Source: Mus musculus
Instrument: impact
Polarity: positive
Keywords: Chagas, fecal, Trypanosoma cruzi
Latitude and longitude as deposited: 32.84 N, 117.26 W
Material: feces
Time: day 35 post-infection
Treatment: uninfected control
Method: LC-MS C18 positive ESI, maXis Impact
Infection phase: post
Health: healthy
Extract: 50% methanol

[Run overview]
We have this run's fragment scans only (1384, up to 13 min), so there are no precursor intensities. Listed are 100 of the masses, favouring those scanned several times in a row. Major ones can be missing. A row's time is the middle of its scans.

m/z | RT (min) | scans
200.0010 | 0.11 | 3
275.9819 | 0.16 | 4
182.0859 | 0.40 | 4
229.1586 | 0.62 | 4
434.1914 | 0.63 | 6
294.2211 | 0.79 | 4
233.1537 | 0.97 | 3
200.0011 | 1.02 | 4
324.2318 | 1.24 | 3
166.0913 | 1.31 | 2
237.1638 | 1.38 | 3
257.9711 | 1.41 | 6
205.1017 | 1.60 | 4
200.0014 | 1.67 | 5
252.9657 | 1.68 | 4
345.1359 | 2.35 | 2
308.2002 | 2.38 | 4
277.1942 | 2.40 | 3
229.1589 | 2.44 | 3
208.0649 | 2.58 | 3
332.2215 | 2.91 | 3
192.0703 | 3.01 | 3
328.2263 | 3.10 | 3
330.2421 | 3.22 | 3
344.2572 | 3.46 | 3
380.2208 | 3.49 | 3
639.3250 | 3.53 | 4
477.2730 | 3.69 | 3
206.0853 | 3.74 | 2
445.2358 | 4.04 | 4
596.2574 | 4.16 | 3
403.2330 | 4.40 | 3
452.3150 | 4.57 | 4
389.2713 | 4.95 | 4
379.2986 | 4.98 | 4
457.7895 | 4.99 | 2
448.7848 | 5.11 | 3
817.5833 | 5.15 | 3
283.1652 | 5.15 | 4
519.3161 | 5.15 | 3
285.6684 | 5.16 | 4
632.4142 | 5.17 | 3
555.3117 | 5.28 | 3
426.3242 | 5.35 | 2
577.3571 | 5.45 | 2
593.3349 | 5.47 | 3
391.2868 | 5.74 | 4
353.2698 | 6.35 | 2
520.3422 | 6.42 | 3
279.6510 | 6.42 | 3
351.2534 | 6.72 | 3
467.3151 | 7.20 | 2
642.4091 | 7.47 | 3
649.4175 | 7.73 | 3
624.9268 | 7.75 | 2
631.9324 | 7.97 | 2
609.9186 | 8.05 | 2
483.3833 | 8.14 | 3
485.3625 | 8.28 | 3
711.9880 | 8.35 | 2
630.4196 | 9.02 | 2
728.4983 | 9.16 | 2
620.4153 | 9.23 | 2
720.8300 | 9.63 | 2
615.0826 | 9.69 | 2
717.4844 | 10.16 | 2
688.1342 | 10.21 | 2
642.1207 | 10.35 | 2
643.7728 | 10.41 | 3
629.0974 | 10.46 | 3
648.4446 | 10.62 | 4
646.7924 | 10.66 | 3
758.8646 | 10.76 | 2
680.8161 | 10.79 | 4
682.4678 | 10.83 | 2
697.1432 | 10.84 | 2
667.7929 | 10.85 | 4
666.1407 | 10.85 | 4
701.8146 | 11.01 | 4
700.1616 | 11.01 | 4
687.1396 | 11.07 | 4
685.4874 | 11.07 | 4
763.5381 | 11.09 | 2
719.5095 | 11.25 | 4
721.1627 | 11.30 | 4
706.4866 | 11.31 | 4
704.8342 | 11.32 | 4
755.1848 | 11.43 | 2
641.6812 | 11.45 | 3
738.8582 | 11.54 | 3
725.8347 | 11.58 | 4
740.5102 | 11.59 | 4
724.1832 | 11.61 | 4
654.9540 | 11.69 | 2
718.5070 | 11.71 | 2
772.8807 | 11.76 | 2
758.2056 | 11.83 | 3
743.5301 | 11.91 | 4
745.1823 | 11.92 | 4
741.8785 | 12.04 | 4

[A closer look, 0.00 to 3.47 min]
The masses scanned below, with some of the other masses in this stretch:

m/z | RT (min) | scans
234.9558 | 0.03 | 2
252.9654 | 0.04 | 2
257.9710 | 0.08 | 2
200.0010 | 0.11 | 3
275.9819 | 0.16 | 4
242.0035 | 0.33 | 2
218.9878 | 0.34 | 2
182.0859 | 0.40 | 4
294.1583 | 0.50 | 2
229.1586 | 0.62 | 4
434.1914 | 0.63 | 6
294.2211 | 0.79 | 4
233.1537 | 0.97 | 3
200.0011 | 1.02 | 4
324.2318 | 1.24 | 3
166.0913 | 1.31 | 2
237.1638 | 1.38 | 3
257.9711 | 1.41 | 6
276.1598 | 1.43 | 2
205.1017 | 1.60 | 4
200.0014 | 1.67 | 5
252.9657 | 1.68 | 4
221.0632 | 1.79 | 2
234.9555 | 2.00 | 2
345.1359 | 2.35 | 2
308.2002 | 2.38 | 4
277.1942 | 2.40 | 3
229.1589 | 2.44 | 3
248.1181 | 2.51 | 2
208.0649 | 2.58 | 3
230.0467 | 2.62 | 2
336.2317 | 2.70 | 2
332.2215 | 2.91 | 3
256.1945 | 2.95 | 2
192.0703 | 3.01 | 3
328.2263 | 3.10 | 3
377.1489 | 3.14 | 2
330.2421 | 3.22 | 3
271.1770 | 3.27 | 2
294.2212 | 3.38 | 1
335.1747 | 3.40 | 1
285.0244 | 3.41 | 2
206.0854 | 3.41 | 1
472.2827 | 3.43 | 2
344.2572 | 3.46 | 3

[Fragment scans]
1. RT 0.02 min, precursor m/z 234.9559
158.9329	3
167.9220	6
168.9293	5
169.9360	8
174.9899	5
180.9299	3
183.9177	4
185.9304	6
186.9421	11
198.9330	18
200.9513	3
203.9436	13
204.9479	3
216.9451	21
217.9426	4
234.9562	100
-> Likely inorganic or metal-containing ion.

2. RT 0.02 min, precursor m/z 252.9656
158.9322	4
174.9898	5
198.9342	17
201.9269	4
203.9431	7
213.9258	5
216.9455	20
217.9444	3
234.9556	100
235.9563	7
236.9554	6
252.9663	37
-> Likely inorganic or metal-containing ion.

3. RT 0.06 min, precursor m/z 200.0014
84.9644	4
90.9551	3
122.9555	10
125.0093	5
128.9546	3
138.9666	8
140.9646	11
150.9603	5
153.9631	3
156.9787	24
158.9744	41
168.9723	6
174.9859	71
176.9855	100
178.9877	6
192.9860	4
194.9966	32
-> Likely inorganic or metal-containing ion.

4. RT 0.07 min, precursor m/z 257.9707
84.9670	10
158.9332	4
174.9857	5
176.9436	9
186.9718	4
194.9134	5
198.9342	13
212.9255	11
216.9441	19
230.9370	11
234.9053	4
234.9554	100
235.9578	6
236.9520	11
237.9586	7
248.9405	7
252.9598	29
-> Likely inorganic or metal-containing ion.

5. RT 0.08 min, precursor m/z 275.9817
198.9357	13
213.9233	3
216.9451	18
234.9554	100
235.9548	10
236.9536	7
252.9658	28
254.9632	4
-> Likely inorganic or metal-containing ion.

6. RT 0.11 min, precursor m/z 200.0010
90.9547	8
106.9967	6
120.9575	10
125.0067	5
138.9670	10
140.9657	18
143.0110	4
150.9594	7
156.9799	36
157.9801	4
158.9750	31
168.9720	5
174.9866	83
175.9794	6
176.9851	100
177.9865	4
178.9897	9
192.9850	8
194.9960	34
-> Likely inorganic or metal-containing ion.

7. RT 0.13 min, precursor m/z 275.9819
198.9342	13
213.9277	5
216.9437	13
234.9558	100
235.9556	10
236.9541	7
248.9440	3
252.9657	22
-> Likely inorganic or metal-containing ion.

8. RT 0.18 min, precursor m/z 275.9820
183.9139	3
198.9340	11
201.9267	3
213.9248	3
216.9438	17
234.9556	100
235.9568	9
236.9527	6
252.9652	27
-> Likely inorganic or metal-containing ion.

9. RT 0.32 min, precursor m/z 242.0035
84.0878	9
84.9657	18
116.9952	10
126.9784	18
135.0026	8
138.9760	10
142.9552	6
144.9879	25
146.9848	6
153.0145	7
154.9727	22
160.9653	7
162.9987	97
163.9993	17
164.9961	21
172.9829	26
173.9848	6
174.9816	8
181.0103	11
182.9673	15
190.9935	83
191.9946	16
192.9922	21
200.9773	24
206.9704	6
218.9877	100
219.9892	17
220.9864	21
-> Likely inorganic or metal-containing ion.

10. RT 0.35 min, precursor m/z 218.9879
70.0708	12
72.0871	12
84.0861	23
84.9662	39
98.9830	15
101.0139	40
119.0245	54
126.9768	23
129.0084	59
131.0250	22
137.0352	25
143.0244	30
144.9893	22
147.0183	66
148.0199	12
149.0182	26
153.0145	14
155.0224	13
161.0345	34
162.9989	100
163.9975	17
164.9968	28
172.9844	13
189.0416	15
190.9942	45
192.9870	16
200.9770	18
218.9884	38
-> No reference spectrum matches. No confident formula. Mass differences fit H2O to 200.9770, CO to 190.9942.

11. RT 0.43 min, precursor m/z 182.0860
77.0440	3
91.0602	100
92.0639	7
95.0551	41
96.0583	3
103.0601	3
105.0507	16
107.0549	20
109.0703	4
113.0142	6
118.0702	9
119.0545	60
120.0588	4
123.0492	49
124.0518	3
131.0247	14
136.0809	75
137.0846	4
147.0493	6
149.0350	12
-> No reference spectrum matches. No confident formula. Mass differences fit CH2O2 to 136.0809, C2H5NO2 to 107.0549.

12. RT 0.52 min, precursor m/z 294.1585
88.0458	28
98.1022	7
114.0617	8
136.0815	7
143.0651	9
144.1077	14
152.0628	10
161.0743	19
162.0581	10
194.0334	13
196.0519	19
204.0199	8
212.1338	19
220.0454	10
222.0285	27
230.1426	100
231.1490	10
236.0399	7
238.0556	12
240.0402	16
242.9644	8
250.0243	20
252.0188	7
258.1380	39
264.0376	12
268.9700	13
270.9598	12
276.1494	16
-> Tentative composition C12H24NO7+. A better scan would help confirm this. Some main peaks are unassigned, so the spectrum may be mixed.

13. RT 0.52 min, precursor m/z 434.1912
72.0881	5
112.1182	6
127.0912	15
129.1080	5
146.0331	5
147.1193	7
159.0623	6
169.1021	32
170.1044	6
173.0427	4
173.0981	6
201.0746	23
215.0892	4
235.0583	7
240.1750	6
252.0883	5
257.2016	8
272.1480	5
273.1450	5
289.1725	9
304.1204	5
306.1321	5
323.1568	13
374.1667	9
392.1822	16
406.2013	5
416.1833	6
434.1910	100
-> Ion C17H32N5O4S2+, likely [M+H]+ of C17H31N5O4S2; structure open. A better scan would help confirm this.
Assigned peaks:
434.1910 = C17H32N5O4S2+ (precursor)
416.1833 = C17H30N5O3S2+ (loss of H2O)
392.1822 = C15H30N5O3S2+ (loss of C2H2O)
374.1667 = C15H28N5O2S2+ (loss of C2H4O2)
306.1321 = C12H24N3O2S2+
289.1725 = C12H25N4O2S+
252.0883 = C13H18NS2+
215.0892 = C14H15S+
201.0746 = C13H13S+
173.0981 = C12H13O+
173.0427 = C11H9S+
169.1021 = C13H13+

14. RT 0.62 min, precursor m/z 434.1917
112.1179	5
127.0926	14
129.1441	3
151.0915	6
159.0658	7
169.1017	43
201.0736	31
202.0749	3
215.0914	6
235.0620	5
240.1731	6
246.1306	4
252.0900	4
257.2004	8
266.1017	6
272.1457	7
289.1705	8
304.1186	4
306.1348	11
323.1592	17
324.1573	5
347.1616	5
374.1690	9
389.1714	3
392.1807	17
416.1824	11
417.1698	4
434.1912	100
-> Ion C17H32N5O4S2+, likely [M+H]+ of C17H31N5O4S2; structure open.
Assigned peaks:
434.1912 = C17H32N5O4S2+ (precursor)
416.1824 = C17H30N5O3S2+ (loss of H2O)
392.1807 = C15H30N5O3S2+ (loss of C2H2O)
389.1714 = C16H29N4O3S2+ (loss of CH3NO)
374.1690 = C15H28N5O2S2+ (loss of C2H4O2)
347.1616 = C14H27N4O2S2+ (loss of C3H5NO2)
323.1592 = C12H27N4O2S2+
306.1348 = C12H24N3O2S2+
304.1186 = C12H22N3O2S2+
289.1705 = C12H25N4O2S+
266.1017 = C9H20N3O2S2+
252.0900 = C13H18NS2+
240.1731 = C12H22N3O2+
201.0736 = C13H13S+
169.1017 = C13H13+
159.0658 = C7H11O4+
151.0915 = C5H15N2OS+

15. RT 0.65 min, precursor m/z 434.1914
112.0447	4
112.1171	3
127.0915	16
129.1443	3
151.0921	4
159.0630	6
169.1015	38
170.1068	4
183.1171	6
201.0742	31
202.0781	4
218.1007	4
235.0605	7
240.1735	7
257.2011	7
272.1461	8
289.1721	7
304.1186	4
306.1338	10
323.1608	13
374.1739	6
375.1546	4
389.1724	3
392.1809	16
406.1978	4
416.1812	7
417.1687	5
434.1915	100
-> Ion C17H32N5O4S2+, likely [M+H]+ of C17H31N5O4S2; structure open. A better scan would help confirm this.
Assigned peaks:
434.1915 = C17H32N5O4S2+ (precursor)
417.1687 = C17H29N4O4S2+ (loss of NH3)
416.1812 = C17H30N5O3S2+ (loss of H2O)
406.1978 = C16H32N5O3S2+ (loss of CO)
392.1809 = C15H30N5O3S2+ (loss of C2H2O)
389.1724 = C16H29N4O3S2+ (loss of CH3NO)
375.1546 = C15H27N4O3S2+ (loss of C2H5NO)
323.1608 = C12H27N4O2S2+
306.1338 = C12H24N3O2S2+
304.1186 = C12H22N3O2S2+
289.1721 = C12H25N4O2S+
218.1007 = C13H16NS+
201.0742 = C13H13S+
183.1171 = C14H15+
169.1015 = C13H13+
151.0921 = C5H15N2OS+

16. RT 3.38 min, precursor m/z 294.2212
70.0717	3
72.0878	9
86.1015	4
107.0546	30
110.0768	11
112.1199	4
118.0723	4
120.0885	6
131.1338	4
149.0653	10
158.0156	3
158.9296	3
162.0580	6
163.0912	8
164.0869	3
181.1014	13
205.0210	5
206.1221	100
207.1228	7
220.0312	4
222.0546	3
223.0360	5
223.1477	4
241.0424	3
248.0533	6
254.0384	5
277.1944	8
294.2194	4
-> Tentative composition C16H28N3O2+. Some main peaks are unassigned, so the spectrum may be mixed.

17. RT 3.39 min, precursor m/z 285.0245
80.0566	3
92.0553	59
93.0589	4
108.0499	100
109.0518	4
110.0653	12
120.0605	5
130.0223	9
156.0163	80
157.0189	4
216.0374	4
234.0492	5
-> Tentative composition C10H10ClN4O2S+. A better scan would help confirm this. Some main peaks are unassigned, so the spectrum may be mixed.

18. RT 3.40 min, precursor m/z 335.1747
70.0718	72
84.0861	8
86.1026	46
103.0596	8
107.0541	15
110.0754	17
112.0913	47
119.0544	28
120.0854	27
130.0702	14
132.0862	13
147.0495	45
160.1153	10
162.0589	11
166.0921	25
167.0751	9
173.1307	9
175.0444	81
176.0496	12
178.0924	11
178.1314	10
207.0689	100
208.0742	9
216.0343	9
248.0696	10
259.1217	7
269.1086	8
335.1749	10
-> Tentative composition C16H23N4O4+. A better scan would help confirm this. Some main peaks are unassigned, so the spectrum may be mixed.

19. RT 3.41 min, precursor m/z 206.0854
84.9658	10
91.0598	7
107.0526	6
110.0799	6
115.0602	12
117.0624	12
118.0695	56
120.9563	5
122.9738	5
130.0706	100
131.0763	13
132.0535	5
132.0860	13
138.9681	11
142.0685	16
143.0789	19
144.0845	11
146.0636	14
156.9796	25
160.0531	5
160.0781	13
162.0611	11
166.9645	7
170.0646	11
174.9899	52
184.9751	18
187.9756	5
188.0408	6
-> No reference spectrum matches. No confident formula. Mass differences fit 2 H2O to 170.0646, C2H4O2 to 146.0636, CH2O2 + H2O to 142.0685, C2H2O3 to 132.0860.

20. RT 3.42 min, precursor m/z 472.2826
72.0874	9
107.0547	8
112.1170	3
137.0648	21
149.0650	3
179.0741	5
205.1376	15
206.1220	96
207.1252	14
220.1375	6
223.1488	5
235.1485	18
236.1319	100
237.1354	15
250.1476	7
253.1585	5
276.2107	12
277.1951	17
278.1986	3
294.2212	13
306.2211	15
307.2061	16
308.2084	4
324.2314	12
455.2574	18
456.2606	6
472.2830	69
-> Tentative composition C26H38N3O5+.
Structure candidates for C26H37N3O5 [M+H]+, most likely first:
0.07 COc1cc(CCC(=O)NCCCN(CCCCN)C(=O)CCc2ccc(O)cc2)ccc1O (in silico)
0.03 COc1cc(CCC(=O)NCCCCNCCCNC(=O)CCc2ccc(O)cc2)ccc1O (in silico)
0.90 none of these
Assigned peaks:
472.2830 = C26H38N3O5+ (precursor)
455.2574 = C26H35N2O5+ (loss of NH3)
235.1485 = C18H19+
223.1488 = C17H19+

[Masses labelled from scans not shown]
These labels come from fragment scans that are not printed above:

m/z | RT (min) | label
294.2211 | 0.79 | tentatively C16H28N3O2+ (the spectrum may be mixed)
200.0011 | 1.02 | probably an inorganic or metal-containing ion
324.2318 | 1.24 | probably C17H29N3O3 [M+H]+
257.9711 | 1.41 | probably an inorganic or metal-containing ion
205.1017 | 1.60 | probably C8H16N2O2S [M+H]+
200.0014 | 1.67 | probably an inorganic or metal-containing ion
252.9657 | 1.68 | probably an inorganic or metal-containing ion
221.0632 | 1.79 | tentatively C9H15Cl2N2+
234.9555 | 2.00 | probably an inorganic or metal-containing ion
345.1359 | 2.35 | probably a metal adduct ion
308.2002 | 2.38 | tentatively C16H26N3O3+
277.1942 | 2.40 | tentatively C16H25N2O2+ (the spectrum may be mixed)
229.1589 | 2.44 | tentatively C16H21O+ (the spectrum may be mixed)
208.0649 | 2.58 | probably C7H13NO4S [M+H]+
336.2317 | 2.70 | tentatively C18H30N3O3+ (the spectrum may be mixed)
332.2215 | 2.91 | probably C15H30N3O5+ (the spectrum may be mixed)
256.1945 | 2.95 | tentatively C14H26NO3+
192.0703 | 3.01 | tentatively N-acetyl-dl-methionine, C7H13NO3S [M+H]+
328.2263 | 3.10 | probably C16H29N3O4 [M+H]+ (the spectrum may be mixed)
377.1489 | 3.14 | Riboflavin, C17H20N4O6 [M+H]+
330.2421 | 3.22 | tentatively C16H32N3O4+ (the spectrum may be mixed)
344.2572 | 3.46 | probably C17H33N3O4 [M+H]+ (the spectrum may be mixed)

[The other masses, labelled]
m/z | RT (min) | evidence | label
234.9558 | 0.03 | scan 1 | probably an inorganic or metal-containing ion
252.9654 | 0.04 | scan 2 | probably an inorganic or metal-containing ion
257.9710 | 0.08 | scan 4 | probably an inorganic or metal-containing ion
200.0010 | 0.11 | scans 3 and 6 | probably an inorganic or metal-containing ion
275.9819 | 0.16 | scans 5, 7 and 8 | probably an inorganic or metal-containing ion
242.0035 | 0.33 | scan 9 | probably an inorganic or metal-containing ion
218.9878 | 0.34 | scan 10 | not assigned
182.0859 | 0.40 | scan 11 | not assigned
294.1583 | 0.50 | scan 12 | tentatively C12H24NO7+ (the spectrum may be mixed)
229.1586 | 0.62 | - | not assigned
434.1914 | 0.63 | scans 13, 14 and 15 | probably C17H31N5O4S2 [M+H]+
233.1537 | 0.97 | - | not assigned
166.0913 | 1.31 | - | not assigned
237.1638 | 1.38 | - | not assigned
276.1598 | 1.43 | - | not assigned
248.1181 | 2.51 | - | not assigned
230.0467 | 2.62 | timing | probably [M+Na]+ of the molecule that gives 208.0649 (C7H13NO4S)
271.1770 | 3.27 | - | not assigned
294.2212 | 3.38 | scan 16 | tentatively C16H28N3O2+ (the spectrum may be mixed)
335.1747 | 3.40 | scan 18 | tentatively C16H23N4O4+ (the spectrum may be mixed)
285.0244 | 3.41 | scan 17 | tentatively C10H10ClN4O2S+ (the spectrum may be mixed)
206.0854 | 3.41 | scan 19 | not assigned
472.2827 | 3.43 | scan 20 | tentatively C26H38N3O5+

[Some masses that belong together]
- At 2.58 min, 2 masses probably come from one molecule, C7H13NO4S: 208.0649 [M+H]+ and 230.0467 [M+Na]+.